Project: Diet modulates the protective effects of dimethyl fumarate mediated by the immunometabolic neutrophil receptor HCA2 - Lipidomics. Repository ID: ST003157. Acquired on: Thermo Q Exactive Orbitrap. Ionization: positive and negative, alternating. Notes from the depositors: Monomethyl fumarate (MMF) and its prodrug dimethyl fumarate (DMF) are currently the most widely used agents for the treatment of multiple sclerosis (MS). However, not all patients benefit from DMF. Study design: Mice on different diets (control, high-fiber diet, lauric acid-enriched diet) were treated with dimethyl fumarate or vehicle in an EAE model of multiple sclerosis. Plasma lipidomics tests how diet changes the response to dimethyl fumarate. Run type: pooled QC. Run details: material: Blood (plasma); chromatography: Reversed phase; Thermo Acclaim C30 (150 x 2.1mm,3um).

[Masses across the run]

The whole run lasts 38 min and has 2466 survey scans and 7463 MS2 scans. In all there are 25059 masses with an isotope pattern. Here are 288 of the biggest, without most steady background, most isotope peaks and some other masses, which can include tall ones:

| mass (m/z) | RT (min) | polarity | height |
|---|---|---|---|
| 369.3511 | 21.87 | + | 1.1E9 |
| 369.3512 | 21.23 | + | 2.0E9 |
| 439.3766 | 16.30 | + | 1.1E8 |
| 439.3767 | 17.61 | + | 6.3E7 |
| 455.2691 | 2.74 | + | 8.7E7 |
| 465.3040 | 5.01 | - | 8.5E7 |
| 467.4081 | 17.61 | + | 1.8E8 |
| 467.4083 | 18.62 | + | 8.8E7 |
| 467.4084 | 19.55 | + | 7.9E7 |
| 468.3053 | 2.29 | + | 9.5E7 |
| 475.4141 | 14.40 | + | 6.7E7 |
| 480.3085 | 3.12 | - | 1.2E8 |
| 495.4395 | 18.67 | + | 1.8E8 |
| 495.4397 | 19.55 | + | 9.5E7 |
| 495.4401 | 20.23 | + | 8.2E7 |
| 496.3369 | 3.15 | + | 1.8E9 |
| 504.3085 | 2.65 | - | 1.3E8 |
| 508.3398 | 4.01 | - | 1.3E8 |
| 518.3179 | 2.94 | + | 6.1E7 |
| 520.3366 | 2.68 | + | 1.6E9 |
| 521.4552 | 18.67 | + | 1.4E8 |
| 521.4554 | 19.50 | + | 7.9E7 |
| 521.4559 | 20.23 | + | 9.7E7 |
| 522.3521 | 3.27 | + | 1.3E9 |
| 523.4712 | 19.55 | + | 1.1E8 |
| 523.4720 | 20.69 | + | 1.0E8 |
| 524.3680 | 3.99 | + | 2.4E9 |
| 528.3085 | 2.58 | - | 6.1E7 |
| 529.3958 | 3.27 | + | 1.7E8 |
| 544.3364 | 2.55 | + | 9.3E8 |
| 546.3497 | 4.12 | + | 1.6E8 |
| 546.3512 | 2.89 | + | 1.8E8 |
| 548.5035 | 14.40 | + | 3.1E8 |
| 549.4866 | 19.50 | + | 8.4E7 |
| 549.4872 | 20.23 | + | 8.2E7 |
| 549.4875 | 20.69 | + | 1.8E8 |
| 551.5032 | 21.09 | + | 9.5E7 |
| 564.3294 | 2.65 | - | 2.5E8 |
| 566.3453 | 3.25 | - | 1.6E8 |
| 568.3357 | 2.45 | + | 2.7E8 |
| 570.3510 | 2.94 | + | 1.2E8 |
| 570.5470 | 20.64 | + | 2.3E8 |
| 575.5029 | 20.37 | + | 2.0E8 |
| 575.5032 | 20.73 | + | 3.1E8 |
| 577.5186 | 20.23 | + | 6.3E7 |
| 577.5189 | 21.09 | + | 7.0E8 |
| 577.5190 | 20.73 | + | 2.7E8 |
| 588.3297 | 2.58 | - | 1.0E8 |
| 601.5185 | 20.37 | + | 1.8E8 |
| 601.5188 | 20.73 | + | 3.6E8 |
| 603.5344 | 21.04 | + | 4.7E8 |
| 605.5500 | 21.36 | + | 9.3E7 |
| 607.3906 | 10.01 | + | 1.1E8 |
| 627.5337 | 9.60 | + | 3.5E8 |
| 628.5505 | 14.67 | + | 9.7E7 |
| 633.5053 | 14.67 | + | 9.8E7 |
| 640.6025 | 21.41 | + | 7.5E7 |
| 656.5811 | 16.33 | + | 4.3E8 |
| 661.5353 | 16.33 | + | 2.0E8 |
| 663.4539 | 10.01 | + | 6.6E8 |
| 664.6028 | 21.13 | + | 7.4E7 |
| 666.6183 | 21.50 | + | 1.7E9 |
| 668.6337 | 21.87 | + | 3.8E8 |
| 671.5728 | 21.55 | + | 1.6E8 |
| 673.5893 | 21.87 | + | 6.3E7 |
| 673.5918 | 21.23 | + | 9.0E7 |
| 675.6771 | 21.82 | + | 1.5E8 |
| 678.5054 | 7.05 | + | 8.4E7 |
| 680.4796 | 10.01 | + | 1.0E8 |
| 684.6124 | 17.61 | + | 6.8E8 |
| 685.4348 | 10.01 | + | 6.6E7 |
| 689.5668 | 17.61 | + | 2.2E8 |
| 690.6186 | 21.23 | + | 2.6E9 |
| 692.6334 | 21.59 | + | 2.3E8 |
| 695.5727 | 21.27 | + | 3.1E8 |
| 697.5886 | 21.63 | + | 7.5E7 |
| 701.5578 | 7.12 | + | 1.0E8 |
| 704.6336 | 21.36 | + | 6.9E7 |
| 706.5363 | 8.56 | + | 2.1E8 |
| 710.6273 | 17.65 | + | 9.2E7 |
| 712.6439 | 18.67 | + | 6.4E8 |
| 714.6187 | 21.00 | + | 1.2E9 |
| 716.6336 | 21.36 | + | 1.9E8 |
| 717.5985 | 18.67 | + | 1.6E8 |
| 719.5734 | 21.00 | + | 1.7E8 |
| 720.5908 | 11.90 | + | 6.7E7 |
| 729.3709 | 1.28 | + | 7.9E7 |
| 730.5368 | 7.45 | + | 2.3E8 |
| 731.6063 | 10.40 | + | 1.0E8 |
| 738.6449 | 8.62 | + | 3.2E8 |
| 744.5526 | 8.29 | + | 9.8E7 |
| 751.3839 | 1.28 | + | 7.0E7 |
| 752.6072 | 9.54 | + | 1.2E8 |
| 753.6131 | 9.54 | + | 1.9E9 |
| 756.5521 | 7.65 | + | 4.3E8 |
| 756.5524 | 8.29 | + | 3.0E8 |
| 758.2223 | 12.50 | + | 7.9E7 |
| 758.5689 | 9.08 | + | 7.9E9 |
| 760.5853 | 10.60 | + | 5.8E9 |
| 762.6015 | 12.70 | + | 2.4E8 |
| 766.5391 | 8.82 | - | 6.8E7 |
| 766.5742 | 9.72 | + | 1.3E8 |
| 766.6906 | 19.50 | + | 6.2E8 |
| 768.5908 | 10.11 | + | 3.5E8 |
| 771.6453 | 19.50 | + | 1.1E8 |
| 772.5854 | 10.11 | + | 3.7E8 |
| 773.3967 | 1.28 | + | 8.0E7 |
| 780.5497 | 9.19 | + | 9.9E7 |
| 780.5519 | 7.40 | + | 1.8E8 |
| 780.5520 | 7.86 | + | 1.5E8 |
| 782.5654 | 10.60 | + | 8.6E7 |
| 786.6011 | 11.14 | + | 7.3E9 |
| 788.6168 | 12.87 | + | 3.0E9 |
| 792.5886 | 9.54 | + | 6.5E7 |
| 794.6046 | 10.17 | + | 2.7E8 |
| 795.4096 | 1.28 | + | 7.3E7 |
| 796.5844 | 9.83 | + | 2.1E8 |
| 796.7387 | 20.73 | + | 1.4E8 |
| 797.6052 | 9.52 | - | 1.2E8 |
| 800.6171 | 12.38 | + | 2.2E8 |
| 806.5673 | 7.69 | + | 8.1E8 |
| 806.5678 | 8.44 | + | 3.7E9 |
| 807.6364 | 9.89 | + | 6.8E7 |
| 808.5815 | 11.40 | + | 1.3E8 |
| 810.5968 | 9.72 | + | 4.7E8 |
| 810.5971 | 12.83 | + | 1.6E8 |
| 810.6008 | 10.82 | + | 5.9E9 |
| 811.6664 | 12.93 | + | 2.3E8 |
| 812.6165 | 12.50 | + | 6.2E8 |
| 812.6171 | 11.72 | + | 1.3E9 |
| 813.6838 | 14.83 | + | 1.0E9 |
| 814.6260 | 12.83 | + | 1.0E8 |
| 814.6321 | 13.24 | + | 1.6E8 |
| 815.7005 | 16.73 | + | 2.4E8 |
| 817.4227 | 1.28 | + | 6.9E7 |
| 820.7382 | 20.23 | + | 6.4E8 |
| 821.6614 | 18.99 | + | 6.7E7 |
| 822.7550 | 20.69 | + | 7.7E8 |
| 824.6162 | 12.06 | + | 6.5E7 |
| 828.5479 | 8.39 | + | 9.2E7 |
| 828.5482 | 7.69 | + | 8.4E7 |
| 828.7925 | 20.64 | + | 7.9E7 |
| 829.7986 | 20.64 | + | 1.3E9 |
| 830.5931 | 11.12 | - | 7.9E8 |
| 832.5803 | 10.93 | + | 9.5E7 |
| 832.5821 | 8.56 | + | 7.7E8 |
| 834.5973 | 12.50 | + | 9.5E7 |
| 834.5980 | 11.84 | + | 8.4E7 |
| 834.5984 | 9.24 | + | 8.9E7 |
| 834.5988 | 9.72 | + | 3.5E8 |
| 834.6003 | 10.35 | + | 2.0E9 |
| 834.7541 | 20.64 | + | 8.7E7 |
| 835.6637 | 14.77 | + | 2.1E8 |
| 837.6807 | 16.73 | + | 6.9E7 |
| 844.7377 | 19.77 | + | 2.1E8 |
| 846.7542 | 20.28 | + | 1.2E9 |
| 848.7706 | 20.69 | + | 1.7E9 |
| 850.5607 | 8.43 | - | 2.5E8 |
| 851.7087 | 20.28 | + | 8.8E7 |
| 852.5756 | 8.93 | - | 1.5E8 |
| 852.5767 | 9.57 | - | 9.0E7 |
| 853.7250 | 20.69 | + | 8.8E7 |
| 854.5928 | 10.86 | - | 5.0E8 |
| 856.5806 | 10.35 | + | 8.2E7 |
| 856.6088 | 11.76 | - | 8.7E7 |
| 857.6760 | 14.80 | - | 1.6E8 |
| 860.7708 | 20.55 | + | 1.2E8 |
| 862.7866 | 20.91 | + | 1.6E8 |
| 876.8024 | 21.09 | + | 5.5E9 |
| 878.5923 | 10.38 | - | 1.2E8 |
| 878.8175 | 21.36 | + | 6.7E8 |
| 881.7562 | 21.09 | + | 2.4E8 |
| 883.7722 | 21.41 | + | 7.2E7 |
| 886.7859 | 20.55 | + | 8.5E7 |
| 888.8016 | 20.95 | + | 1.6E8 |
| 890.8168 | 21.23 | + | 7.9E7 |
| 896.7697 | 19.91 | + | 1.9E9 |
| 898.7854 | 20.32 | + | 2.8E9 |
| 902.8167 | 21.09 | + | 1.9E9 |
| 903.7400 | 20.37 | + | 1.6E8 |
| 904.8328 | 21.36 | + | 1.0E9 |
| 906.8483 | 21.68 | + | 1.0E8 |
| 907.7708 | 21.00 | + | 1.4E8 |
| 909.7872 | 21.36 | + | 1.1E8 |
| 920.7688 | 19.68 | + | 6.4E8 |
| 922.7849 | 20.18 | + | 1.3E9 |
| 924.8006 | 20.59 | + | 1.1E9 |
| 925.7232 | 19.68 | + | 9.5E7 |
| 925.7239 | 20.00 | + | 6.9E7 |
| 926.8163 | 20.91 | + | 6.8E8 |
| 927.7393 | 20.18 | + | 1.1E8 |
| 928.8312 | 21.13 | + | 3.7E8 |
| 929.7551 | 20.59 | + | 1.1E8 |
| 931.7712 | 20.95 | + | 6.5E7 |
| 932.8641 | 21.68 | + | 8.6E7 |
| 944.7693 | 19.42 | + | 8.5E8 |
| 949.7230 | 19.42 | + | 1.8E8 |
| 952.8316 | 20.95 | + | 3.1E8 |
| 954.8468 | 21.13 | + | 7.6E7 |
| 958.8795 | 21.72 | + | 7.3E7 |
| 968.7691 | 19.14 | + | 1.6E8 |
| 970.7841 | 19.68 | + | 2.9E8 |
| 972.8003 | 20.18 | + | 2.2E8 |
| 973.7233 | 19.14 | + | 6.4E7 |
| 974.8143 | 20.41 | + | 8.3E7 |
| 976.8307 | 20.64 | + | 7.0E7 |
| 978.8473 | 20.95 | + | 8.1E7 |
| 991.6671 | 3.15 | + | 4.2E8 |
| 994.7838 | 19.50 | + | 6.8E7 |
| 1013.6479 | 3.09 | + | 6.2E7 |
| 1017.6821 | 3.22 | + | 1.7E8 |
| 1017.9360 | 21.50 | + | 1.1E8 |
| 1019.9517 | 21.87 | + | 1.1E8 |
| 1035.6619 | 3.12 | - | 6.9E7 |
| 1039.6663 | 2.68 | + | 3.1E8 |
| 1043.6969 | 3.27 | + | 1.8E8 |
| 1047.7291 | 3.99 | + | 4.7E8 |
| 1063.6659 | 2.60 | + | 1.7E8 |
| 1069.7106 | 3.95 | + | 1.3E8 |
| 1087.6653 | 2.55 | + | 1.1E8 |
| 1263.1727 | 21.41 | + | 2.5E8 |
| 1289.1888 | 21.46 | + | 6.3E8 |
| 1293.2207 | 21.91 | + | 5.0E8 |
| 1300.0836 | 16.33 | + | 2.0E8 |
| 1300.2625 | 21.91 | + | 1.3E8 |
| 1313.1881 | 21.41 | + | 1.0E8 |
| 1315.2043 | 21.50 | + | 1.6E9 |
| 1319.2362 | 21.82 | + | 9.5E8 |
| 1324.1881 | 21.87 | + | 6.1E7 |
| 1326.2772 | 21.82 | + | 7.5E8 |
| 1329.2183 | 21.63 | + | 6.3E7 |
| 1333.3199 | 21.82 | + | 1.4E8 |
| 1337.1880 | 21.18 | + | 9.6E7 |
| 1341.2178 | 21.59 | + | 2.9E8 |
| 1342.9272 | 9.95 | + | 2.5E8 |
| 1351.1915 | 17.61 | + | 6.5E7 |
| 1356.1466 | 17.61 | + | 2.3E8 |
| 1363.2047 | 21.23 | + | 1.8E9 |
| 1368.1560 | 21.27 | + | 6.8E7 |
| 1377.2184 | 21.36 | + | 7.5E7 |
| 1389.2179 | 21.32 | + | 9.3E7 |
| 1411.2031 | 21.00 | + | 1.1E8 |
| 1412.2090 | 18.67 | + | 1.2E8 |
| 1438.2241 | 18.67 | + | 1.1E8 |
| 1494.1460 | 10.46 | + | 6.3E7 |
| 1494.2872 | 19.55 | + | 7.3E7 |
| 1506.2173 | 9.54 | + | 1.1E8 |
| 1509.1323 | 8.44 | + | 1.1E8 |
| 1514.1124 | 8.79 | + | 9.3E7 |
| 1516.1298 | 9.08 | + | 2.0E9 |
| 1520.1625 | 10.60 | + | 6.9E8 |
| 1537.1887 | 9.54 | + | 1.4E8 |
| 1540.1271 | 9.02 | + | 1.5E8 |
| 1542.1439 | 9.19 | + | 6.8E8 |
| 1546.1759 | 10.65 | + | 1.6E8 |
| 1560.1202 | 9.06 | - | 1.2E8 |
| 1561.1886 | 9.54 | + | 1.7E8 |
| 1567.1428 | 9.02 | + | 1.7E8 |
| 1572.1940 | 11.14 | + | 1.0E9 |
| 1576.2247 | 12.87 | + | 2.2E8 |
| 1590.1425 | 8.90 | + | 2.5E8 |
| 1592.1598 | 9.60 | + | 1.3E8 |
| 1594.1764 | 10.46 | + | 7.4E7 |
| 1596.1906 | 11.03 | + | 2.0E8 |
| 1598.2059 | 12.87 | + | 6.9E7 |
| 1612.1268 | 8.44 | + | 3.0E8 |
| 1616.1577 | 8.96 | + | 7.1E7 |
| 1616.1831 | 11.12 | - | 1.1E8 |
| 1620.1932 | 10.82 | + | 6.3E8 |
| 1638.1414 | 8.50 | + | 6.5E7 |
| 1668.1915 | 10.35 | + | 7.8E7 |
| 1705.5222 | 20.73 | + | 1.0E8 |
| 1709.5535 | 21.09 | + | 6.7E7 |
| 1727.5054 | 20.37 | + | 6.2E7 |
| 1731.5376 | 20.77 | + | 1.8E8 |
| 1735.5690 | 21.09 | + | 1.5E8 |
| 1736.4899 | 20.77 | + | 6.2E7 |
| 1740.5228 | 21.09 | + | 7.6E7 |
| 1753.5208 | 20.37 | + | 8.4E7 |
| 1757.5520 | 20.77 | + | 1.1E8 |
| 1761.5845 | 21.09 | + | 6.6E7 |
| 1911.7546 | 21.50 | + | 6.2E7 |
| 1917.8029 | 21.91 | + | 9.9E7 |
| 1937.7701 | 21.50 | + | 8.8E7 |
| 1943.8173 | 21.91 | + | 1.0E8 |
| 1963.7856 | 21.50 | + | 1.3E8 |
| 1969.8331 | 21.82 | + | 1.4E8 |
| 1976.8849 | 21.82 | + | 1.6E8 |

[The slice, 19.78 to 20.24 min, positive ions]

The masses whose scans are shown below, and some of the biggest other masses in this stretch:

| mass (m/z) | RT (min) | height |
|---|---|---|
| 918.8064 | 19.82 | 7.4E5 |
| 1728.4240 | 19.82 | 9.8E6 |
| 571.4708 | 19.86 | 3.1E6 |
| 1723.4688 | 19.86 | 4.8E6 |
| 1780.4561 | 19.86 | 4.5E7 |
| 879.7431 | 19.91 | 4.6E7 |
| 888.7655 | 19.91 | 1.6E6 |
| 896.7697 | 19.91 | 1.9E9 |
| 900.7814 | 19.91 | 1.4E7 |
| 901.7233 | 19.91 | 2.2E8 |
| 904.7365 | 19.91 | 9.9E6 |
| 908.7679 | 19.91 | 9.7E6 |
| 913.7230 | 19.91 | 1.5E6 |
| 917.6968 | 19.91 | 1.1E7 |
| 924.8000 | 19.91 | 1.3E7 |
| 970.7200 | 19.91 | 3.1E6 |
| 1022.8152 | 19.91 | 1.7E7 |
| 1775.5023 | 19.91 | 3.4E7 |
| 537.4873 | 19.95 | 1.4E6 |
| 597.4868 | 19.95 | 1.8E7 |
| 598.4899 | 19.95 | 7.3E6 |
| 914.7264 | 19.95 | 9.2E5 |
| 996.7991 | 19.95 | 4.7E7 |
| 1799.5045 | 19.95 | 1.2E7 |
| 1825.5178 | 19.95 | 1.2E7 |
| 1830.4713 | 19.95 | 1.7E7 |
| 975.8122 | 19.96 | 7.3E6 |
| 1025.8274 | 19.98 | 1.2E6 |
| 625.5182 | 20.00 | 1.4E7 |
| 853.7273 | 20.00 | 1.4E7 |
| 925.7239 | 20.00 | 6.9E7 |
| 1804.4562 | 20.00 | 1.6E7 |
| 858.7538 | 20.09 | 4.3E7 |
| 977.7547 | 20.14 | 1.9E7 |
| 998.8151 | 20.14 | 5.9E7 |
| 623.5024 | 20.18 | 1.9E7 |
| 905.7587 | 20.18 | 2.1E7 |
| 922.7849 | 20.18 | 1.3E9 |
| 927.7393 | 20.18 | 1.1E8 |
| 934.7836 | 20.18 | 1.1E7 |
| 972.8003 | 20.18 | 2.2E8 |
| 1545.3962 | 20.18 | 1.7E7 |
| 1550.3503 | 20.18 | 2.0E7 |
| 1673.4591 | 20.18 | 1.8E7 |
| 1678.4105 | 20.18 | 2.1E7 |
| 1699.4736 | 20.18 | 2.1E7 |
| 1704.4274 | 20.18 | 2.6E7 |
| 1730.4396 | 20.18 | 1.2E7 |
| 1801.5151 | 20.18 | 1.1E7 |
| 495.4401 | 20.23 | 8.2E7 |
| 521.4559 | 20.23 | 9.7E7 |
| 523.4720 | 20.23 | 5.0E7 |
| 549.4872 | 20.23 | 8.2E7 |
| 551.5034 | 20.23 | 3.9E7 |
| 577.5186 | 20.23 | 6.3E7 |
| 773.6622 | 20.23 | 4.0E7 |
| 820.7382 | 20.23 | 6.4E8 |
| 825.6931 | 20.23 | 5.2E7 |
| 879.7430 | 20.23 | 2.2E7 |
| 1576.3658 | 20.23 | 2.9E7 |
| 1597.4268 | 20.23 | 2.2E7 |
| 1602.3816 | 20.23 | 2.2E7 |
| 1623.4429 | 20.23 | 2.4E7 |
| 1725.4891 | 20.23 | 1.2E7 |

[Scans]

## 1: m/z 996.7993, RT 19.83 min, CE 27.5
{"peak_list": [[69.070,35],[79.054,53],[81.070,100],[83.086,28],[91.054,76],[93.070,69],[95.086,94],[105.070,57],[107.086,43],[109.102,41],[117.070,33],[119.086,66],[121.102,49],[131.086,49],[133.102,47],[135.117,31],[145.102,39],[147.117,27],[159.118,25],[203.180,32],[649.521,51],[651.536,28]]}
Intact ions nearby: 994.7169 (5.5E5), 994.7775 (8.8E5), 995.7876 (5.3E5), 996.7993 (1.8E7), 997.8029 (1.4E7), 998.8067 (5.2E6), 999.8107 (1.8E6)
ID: Best ion formula, uncertain: C65H106NO6+.
Assigned peaks: 69.070 = C5H9+; 79.054 = C6H7+; 81.070 = C6H9+; 83.086 = C6H11+; 91.054 = C7H7+; 93.070 = C7H9+; 95.086 = C7H11+; 105.070 = C8H9+; 107.086 = C8H11+; 109.102 = C8H13+; 117.070 = C9H9+; 119.086 = C9H11+; 121.102 = C9H13+; 131.086 = C10H11+; 133.102 = C10H13+; 135.117 = C10H15+; 145.102 = C11H13+; 147.117 = C11H15+; 159.118 = C12H15+; 203.180 = C15H23+; 649.521 = C43H69O4+; 651.536 = C43H71O4+

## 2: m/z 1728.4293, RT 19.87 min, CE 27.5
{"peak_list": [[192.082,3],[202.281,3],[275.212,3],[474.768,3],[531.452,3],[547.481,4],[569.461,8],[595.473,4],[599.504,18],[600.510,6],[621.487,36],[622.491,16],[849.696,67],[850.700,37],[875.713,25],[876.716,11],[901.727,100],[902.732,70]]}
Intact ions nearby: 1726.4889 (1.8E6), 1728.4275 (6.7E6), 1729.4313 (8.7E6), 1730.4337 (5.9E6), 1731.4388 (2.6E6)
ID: Best ion formula, uncertain: C110H192NaO12+. Another ion of the same compound would help confirm this. Some main peaks are unassigned, so the spectrum may be mixed.

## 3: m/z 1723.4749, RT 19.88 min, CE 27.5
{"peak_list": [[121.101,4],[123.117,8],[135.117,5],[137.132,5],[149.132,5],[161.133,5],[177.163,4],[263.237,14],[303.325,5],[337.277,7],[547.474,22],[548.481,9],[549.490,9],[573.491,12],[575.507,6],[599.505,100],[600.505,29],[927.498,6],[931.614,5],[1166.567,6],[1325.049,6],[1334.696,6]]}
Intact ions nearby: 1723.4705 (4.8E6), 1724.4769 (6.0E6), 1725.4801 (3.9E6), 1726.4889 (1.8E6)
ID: Composition C110H196NO12+; not identified further. Another ion of the same compound would help confirm this. Some main peaks are unassigned, so the spectrum may be mixed.

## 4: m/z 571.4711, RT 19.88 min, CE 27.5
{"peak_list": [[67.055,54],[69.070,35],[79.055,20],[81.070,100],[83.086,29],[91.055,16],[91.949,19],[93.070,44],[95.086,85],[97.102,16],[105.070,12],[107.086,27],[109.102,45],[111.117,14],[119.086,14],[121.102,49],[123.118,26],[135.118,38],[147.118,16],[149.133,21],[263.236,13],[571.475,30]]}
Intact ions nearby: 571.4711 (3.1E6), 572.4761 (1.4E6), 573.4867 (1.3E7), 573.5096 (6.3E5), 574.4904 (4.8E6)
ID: Ion C37H63O4+, likely [M+H-H2O]+ of C37H64O5; structure open.
Assigned peaks: 67.055 = C5H7+; 69.070 = C5H9+; 79.055 = C6H7+; 81.070 = C6H9+; 83.086 = C6H11+; 91.055 = C7H7+; 93.070 = C7H9+; 95.086 = C7H11+; 97.102 = C7H13+; 105.070 = C8H9+; 107.086 = C8H11+; 109.102 = C8H13+; 111.117 = C8H15+; 119.086 = C9H11+; 121.102 = C9H13+; 123.118 = C9H15+; 135.118 = C10H15+; 147.118 = C11H15+; 149.133 = C11H17+; 263.236 = C18H31O+; 571.475 = C37H63O4+ precursor

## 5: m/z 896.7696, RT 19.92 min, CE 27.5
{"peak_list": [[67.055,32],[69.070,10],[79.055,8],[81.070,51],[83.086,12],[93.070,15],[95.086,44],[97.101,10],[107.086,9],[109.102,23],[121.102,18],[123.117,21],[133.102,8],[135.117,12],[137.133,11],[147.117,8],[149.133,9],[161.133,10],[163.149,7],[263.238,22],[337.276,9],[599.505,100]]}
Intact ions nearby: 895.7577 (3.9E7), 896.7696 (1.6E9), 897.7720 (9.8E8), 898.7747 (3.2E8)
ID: triacylglycerol; TG 54:6; C57H98O6; [M+NH4]+. Only the total of carbons and double bonds is known.
Assigned peaks: 67.055 = C5H7+; 69.070 = C5H9+; 79.055 = C6H7+; 81.070 = C6H9+; 83.086 = C6H11+; 93.070 = C7H9+; 95.086 = C7H11+; 97.101 = C7H13+; 107.086 = C8H11+; 109.102 = C8H13+; 121.102 = C9H13+; 123.117 = C9H15+; 133.102 = C10H13+; 135.117 = C10H15+; 137.133 = C10H17+; 147.117 = C11H15+; 149.133 = C11H17+; 161.133 = C12H17+; 163.149 = C12H19+; 263.238 = C18H31O+; 337.276 = C21H37O3+; 599.505 = C39H67O4+

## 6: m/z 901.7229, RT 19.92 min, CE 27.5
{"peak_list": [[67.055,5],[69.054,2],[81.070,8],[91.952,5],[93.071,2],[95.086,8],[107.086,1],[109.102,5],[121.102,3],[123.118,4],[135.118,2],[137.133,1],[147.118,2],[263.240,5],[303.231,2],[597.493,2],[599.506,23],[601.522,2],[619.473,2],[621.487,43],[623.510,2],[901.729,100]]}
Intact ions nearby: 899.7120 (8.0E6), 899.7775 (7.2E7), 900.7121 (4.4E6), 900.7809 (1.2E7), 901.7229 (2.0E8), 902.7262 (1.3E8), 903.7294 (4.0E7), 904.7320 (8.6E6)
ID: Elutes with scan 5, and the two masses fit one molecule, C57H98O6, as [M+NH4]+ there and [M+Na]+ here. The ion is then C57H98NaO6+.
Assigned peaks: 67.055 = C5H7+; 81.070 = C6H9+; 93.071 = C7H9+; 95.086 = C7H11+; 109.102 = C8H13+; 121.102 = C9H13+; 123.118 = C9H15+; 263.240 = C18H31O+; 597.493 = C39H65O4+; 901.729 = C57H98NaO6+ precursor

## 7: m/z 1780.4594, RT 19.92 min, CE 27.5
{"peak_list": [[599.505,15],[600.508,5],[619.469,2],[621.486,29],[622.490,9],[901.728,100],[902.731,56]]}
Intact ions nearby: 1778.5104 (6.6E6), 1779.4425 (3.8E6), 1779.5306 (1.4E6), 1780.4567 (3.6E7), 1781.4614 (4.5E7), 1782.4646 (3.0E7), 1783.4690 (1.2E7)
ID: Elutes with scan 5, and the two masses fit one molecule, C57H98O6, as [M+NH4]+ there and [2M+Na]+ here. So this ion is probably C114H196NaO12+.

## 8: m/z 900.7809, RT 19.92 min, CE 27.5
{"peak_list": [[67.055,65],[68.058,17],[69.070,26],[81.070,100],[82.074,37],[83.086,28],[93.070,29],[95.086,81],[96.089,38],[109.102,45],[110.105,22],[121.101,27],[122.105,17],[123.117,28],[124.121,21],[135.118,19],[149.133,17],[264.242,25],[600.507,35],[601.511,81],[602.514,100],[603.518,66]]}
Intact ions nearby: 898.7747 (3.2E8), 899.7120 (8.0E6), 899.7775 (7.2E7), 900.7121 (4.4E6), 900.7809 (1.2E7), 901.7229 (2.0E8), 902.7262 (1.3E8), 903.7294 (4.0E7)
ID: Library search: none. No formula scored well. Low-mass fragments fit 149.133 C11H17+, 135.118 C10H15+, 123.117 C9H15+, 121.101 C9H13+, 109.102 C8H13+, 95.086 C7H11+, 93.070 C7H9+, 83.086 C6H11+, 81.070 C6H9+, 69.070 C5H9+, 67.055 C5H7+.

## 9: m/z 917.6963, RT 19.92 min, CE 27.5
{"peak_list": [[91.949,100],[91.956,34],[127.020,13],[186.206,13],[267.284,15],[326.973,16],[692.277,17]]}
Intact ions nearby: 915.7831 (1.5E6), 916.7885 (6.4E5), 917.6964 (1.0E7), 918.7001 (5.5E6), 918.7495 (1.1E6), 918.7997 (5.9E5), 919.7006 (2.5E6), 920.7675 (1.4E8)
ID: Appears at about the same time as scan 5, and the two masses fit one molecule, C57H98O6, as [M+NH4]+ there and [M+K]+ here. So this ion is probably C57H98KO6+.

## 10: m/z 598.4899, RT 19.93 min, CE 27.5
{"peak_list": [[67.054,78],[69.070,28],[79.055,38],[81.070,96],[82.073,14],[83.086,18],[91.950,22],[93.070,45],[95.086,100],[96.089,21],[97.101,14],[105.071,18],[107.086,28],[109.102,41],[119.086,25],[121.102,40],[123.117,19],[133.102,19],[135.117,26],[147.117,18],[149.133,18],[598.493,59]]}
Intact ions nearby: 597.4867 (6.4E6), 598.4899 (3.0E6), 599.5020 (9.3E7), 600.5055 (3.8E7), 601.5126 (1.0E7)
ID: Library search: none. No formula scored well. Low-mass fragments fit 149.133 C11H17+, 147.117 C11H15+, 135.117 C10H15+, 133.102 C10H13+, 123.117 C9H15+, 121.102 C9H13+, 119.086 C9H11+, 109.102 C8H13+, 107.086 C8H11+, 105.071 C8H9+, 97.101 C7H13+, 95.086 C7H11+, 93.070 C7H9+, 83.086 C6H11+, 81.070 C6H9+, 79.055 C6H7+, 69.070 C5H9+, 67.054 C5H7+.

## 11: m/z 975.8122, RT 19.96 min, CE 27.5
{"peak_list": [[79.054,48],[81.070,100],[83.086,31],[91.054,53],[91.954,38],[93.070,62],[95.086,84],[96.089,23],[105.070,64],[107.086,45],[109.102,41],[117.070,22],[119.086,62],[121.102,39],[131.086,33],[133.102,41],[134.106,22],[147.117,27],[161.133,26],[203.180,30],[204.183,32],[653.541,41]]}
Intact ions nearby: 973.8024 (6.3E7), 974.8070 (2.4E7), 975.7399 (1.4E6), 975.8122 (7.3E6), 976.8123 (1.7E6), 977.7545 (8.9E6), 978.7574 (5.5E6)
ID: Best ion formula, uncertain: C62H107N2O6+. Another ion of the same compound would help confirm this.
Assigned peaks: 79.054 = C6H7+; 81.070 = C6H9+; 83.086 = C6H11+; 91.054 = C7H7+; 93.070 = C7H9+; 95.086 = C7H11+; 105.070 = C8H9+; 107.086 = C8H11+; 109.102 = C8H13+; 117.070 = C9H9+; 119.086 = C9H11+; 121.102 = C9H13+; 131.086 = C10H11+; 133.102 = C10H13+; 147.117 = C11H15+; 161.133 = C12H17+; 203.180 = C15H23+; 653.541 = C42H71NO4+•

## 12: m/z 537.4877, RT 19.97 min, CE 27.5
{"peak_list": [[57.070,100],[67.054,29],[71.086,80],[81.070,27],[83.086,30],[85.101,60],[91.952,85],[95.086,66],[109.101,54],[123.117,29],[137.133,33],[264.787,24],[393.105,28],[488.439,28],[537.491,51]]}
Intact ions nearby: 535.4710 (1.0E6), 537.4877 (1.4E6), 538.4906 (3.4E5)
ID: Best ion formula, uncertain: C34H65O4+.
Assigned peaks: 57.070 = C4H9+; 67.054 = C5H7+; 71.086 = C5H11+; 81.070 = C6H9+; 83.086 = C6H11+; 85.101 = C6H13+; 95.086 = C7H11+; 109.101 = C8H13+; 123.117 = C9H15+; 137.133 = C10H17+; 537.491 = C34H65O4+ precursor

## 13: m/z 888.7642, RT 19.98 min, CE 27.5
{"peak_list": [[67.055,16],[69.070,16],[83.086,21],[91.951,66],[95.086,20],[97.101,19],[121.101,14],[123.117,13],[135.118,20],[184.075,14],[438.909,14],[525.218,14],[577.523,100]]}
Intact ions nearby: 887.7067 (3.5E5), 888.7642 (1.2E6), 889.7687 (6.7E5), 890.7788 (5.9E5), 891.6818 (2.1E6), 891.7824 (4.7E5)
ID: Ion C55H102NO7+, likely [M+NH4]+ of C55H98O7; structure open. This scan alone may not settle the call.
Assigned peaks: 67.055 = C5H7+; 69.070 = C5H9+; 83.086 = C6H11+; 95.086 = C7H11+; 97.101 = C7H13+; 121.101 = C9H13+; 123.117 = C9H15+; 135.118 = C10H15+; 184.075 = C12H10NO+; 577.523 = C37H69O4+

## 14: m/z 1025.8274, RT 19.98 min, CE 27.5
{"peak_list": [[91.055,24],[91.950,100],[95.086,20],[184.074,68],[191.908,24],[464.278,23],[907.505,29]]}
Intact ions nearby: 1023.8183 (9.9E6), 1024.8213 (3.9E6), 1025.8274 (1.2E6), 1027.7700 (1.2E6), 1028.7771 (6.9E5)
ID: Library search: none. No formula scored well. Low-mass fragments fit 95.086 C7H11+, 91.055 C7H7+. Possible markers: 91.055 (benzyl or tropylium).

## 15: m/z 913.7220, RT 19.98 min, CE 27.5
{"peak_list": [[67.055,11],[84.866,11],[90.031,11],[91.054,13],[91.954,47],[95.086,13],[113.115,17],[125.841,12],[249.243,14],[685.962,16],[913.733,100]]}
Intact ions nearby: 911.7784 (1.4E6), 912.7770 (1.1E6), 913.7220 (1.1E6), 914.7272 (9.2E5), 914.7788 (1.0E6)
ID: Composition C58H98NaO6+; not identified further. Another ion of the same compound would help confirm this.

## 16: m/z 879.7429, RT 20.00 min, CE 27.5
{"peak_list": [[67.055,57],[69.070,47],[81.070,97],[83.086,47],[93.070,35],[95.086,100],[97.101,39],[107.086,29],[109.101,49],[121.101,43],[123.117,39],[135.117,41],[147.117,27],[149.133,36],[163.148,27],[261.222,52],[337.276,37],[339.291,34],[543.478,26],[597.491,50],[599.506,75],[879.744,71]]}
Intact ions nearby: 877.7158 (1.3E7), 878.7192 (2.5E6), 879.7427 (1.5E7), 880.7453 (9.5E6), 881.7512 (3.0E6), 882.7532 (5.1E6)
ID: Appears at about the same time as scan 5, and the two masses fit one molecule, C57H98O6, as [M+NH4]+ there and [M+H]+ here. So this ion is probably C57H99O6+.
Assigned peaks: 67.055 = C5H7+; 69.070 = C5H9+; 81.070 = C6H9+; 83.086 = C6H11+; 93.070 = C7H9+; 95.086 = C7H11+; 97.101 = C7H13+; 107.086 = C8H11+; 109.101 = C8H13+; 121.101 = C9H13+; 123.117 = C9H15+; 135.117 = C10H15+; 147.117 = C11H15+; 149.133 = C11H17+; 163.148 = C12H19+; 261.222 = C18H29O+; 337.276 = C21H37O3+; 339.291 = C21H39O3+; 543.478 = C36H63O3+; 597.491 = C39H65O4+; 599.506 = C39H67O4+; 879.744 = C57H99O6+ precursor

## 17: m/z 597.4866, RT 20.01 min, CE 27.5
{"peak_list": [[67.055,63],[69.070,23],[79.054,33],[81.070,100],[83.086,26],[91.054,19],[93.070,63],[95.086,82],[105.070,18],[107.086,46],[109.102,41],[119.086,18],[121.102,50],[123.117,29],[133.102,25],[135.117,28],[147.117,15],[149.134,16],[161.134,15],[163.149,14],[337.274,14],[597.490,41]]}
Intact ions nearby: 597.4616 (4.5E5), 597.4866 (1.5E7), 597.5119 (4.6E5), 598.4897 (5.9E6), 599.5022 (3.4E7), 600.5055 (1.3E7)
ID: Best ion formula, uncertain: C39H65O4+.
Assigned peaks: 67.055 = C5H7+; 69.070 = C5H9+; 79.054 = C6H7+; 81.070 = C6H9+; 83.086 = C6H11+; 91.054 = C7H7+; 93.070 = C7H9+; 95.086 = C7H11+; 105.070 = C8H9+; 107.086 = C8H11+; 109.102 = C8H13+; 119.086 = C9H11+; 121.102 = C9H13+; 123.117 = C9H15+; 133.102 = C10H13+; 135.117 = C10H15+; 147.117 = C11H15+; 149.134 = C11H17+; 161.134 = C12H17+; 163.149 = C12H19+; 337.274 = C21H37O3+; 597.490 = C39H65O4+ precursor

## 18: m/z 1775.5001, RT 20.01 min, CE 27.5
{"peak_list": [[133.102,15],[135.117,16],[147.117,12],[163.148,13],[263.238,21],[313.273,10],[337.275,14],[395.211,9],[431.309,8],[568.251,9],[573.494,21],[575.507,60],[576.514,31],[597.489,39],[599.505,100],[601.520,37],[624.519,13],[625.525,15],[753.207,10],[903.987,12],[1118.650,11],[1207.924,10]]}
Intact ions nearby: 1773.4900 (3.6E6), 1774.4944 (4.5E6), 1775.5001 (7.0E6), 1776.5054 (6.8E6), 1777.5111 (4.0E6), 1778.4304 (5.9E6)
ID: Elutes with scan 5, and the two masses fit one molecule, C57H98O6, as [M+NH4]+ there and [2M+NH4]+ here. That would make the ion C114H200NO12+.

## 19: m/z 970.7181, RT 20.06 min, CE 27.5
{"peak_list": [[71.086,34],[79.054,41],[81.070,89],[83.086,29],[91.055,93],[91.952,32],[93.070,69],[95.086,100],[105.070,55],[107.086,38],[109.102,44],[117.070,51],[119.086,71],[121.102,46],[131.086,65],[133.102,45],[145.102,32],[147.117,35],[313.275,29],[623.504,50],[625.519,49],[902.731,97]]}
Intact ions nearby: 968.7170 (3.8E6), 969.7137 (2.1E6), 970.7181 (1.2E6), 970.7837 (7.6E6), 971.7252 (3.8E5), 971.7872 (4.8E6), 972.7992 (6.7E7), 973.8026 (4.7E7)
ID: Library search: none. No formula scored well. Low-mass fragments fit 147.117 C11H15+, 145.102 C11H13+, 133.102 C10H13+, 131.086 C10H11+, 121.102 C9H13+, 119.086 C9H11+, 117.070 C9H9+, 109.102 C8H13+, 107.086 C8H11+, 105.070 C8H9+, 95.086 C7H11+, 93.070 C7H9+, 91.055 C7H7+, 83.086 C6H11+, 81.070 C6H9+, 79.054 C6H7+, 71.086 C5H11+. Possible markers: 91.055 (benzyl or tropylium). The spectrum may be mixed.

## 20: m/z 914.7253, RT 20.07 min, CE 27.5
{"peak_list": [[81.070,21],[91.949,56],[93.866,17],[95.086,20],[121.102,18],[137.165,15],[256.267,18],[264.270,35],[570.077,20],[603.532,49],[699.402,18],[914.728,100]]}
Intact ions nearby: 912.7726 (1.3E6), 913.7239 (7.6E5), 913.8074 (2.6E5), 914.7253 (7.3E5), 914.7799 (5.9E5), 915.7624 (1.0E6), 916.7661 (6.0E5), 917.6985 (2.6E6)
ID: Best ion formula, uncertain: C57H97NNaO6+. Another ion of the same compound would help confirm this.

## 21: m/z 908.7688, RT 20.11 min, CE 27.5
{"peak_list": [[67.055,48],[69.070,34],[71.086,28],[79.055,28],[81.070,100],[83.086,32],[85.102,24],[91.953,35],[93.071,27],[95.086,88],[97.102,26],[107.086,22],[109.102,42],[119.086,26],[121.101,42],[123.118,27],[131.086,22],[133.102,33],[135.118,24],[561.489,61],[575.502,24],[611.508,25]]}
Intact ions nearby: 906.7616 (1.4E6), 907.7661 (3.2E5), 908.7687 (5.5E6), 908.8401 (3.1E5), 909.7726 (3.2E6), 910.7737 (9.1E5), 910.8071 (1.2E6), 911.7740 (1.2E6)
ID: Level 3: TG 55:7 | C58H98O6 | [M+NH4]+.
Assigned peaks: 67.055 = C5H7+; 69.070 = C5H9+; 71.086 = C5H11+; 79.055 = C6H7+; 81.070 = C6H9+; 83.086 = C6H11+; 85.102 = C6H13+; 93.071 = C7H9+; 95.086 = C7H11+; 97.102 = C7H13+; 107.086 = C8H11+; 109.102 = C8H13+; 119.086 = C9H11+; 121.101 = C9H13+; 123.118 = C9H15+; 131.086 = C10H11+; 133.102 = C10H13+; 135.118 = C10H15+; 561.489 = C36H65O4+; 575.502 = C37H67O4+; 611.508 = C40H67O4+

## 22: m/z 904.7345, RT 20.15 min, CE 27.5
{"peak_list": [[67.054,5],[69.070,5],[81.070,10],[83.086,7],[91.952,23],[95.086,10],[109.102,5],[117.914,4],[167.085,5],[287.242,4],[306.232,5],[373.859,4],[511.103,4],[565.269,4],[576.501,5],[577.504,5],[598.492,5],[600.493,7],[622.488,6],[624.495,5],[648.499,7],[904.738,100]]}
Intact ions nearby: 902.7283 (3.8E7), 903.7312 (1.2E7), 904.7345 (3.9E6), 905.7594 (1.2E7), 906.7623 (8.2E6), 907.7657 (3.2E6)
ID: Best ion formula, uncertain: C56H99NNaO6+. Another ion of the same compound would help confirm this.
Assigned peaks: 67.054 = C5H7+; 69.070 = C5H9+; 81.070 = C6H9+; 83.086 = C6H11+; 95.086 = C7H11+; 109.102 = C8H13+; 167.085 = C13H11+; 598.492 = C37H67NaO4+•; 600.493 = C40H65NaO2+•; 622.488 = C40H64NO4+; 624.495 = C38H67NNaO4+; 648.499 = C40H67NNaO4+; 904.738 = C56H99NNaO6+ precursor

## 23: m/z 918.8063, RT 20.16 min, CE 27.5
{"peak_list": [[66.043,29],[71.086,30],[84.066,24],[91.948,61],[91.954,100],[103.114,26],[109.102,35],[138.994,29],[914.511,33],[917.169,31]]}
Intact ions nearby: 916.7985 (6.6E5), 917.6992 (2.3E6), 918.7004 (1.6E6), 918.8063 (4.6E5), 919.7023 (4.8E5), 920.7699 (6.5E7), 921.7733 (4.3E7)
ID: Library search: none. No formula scored well. Low-mass fragments fit 109.102 C8H13+, 71.086 C5H11+. The spectrum may be mixed.

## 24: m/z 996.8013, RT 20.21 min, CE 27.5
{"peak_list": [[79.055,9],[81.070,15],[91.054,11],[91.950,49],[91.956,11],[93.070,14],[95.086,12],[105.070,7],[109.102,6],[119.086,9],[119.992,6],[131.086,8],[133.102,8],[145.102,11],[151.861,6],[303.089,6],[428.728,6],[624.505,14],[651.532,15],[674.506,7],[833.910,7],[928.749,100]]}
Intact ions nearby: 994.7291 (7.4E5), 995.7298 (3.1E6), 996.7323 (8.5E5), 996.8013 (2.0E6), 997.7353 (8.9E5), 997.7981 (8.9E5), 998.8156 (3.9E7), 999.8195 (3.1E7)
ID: Best ion formula, uncertain: C65H106NO6+.
Assigned peaks: 79.055 = C6H7+; 81.070 = C6H9+; 91.054 = C7H7+; 93.070 = C7H9+; 95.086 = C7H11+; 105.070 = C8H9+; 109.102 = C8H13+; 119.086 = C9H11+; 131.086 = C10H11+; 133.102 = C10H13+; 145.102 = C11H13+; 624.505 = C40H66NO4+; 651.532 = C43H71O4+; 928.749 = C61H100O6+•

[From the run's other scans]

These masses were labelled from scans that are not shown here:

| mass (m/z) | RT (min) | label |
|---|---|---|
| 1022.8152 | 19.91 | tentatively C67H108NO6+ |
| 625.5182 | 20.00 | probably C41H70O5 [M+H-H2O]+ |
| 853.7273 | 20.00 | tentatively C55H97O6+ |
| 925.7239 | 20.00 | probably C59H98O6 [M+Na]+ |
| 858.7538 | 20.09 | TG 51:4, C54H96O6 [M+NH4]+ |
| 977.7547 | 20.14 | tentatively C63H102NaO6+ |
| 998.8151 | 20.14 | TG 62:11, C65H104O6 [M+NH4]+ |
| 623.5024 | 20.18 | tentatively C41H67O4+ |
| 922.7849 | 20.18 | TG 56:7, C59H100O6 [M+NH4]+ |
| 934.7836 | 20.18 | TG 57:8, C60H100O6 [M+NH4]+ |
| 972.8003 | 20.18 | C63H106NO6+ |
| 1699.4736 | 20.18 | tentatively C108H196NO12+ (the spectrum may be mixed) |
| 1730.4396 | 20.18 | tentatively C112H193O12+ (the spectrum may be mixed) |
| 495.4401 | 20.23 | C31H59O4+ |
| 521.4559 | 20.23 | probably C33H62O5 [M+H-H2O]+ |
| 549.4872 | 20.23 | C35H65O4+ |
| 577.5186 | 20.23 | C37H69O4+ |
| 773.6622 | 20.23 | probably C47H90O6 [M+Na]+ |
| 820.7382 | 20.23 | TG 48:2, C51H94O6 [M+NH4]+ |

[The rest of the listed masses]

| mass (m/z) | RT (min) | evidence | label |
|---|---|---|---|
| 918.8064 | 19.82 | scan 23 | not assigned |
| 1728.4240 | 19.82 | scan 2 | tentatively C110H192NaO12+ (the spectrum may be mixed) |
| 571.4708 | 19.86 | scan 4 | probably C37H64O5 [M+H-H2O]+ |
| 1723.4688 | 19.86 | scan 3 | probably C110H196NO12+ (the spectrum may be mixed) |
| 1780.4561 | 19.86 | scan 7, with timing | probably [2M+Na]+ of the molecule that gives 896.7697 (TG 54:6) |
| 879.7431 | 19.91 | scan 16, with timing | probably [M+H]+ of the molecule that gives 896.7697 (TG 54:6) |
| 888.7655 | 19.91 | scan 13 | probably C55H98O7 [M+NH4]+ |
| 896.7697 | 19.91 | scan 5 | TG 54:6, C57H98O6 [M+NH4]+ |
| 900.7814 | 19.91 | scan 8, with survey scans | probably an isotope peak of 896.7697 |
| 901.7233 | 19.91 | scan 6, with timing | probably [M+Na]+ of the molecule that gives 896.7697 (TG 54:6) |
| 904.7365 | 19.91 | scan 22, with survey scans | probably an isotope peak of 901.7233, and not the ion that its scan alone suggests |
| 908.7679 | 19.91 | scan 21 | TG 55:7, C58H98O6 [M+NH4]+ |
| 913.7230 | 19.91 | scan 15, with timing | probably [M+Na]+ of the molecule that gives 908.7679 (TG 55:7) |
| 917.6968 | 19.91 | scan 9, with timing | probably [M+K]+ of the molecule that gives 896.7697 (TG 54:6) |
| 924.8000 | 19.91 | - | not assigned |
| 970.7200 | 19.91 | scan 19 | not assigned |
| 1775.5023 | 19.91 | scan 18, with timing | probably [2M+NH4]+ of the molecule that gives 896.7697 (TG 54:6) |
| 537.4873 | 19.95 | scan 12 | tentatively C34H65O4+ |
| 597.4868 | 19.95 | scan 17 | tentatively C39H65O4+ |
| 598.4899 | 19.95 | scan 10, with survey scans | probably an isotope peak of 597.4868 |
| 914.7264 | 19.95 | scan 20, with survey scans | probably an isotope peak of 913.7230, and not the ion that its scan alone suggests |
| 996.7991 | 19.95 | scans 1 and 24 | tentatively C65H106NO6+ |
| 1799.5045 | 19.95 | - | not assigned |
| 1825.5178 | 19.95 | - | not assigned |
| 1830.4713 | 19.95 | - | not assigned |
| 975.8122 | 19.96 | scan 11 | tentatively C62H107N2O6+ |
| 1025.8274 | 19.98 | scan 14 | not assigned |
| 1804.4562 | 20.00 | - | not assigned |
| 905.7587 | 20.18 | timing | probably [M+H]+ of the molecule that gives 922.7849 (TG 56:7) |
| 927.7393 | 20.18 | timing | probably [M+Na]+ of the molecule that gives 922.7849 (TG 56:7) |
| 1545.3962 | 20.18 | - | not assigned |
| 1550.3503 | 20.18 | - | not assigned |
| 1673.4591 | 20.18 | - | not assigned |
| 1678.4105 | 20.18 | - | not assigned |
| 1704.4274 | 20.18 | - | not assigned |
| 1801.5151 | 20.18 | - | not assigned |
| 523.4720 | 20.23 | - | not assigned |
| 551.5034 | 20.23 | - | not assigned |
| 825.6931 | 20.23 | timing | probably [M+Na]+ of the molecule that gives 820.7382 (TG 48:2) |
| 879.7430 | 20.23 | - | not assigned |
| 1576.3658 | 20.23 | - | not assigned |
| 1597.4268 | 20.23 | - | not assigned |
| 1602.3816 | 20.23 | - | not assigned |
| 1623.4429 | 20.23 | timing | probably [2M+NH4]+ of the molecule that gives 820.7382 (TG 48:2) |
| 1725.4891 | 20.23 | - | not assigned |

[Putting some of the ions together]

- At 19.91 min, 6 masses probably come from one molecule, TG 54:6 (C57H98O6): 896.7697 [M+NH4]+, 879.7431 [M+H]+, 901.7233 [M+Na]+, 917.6968 [M+K]+, 1780.4561 [2M+Na]+ and 1775.5023 [2M+NH4]+.
- At 19.91 min, 2 masses probably come from one molecule, TG 55:7 (C58H98O6): 908.7679 [M+NH4]+ and 913.7230 [M+Na]+.
- At 20.18 min, 3 masses probably come from one molecule, TG 56:7 (C59H100O6): 922.7849 [M+NH4]+, 905.7587 [M+H]+ and 927.7393 [M+Na]+.
- At 20.23 min, 3 masses probably come from one molecule, TG 48:2 (C51H94O6): 820.7382 [M+NH4]+, 825.6931 [M+Na]+ and 1623.4429 [2M+NH4]+.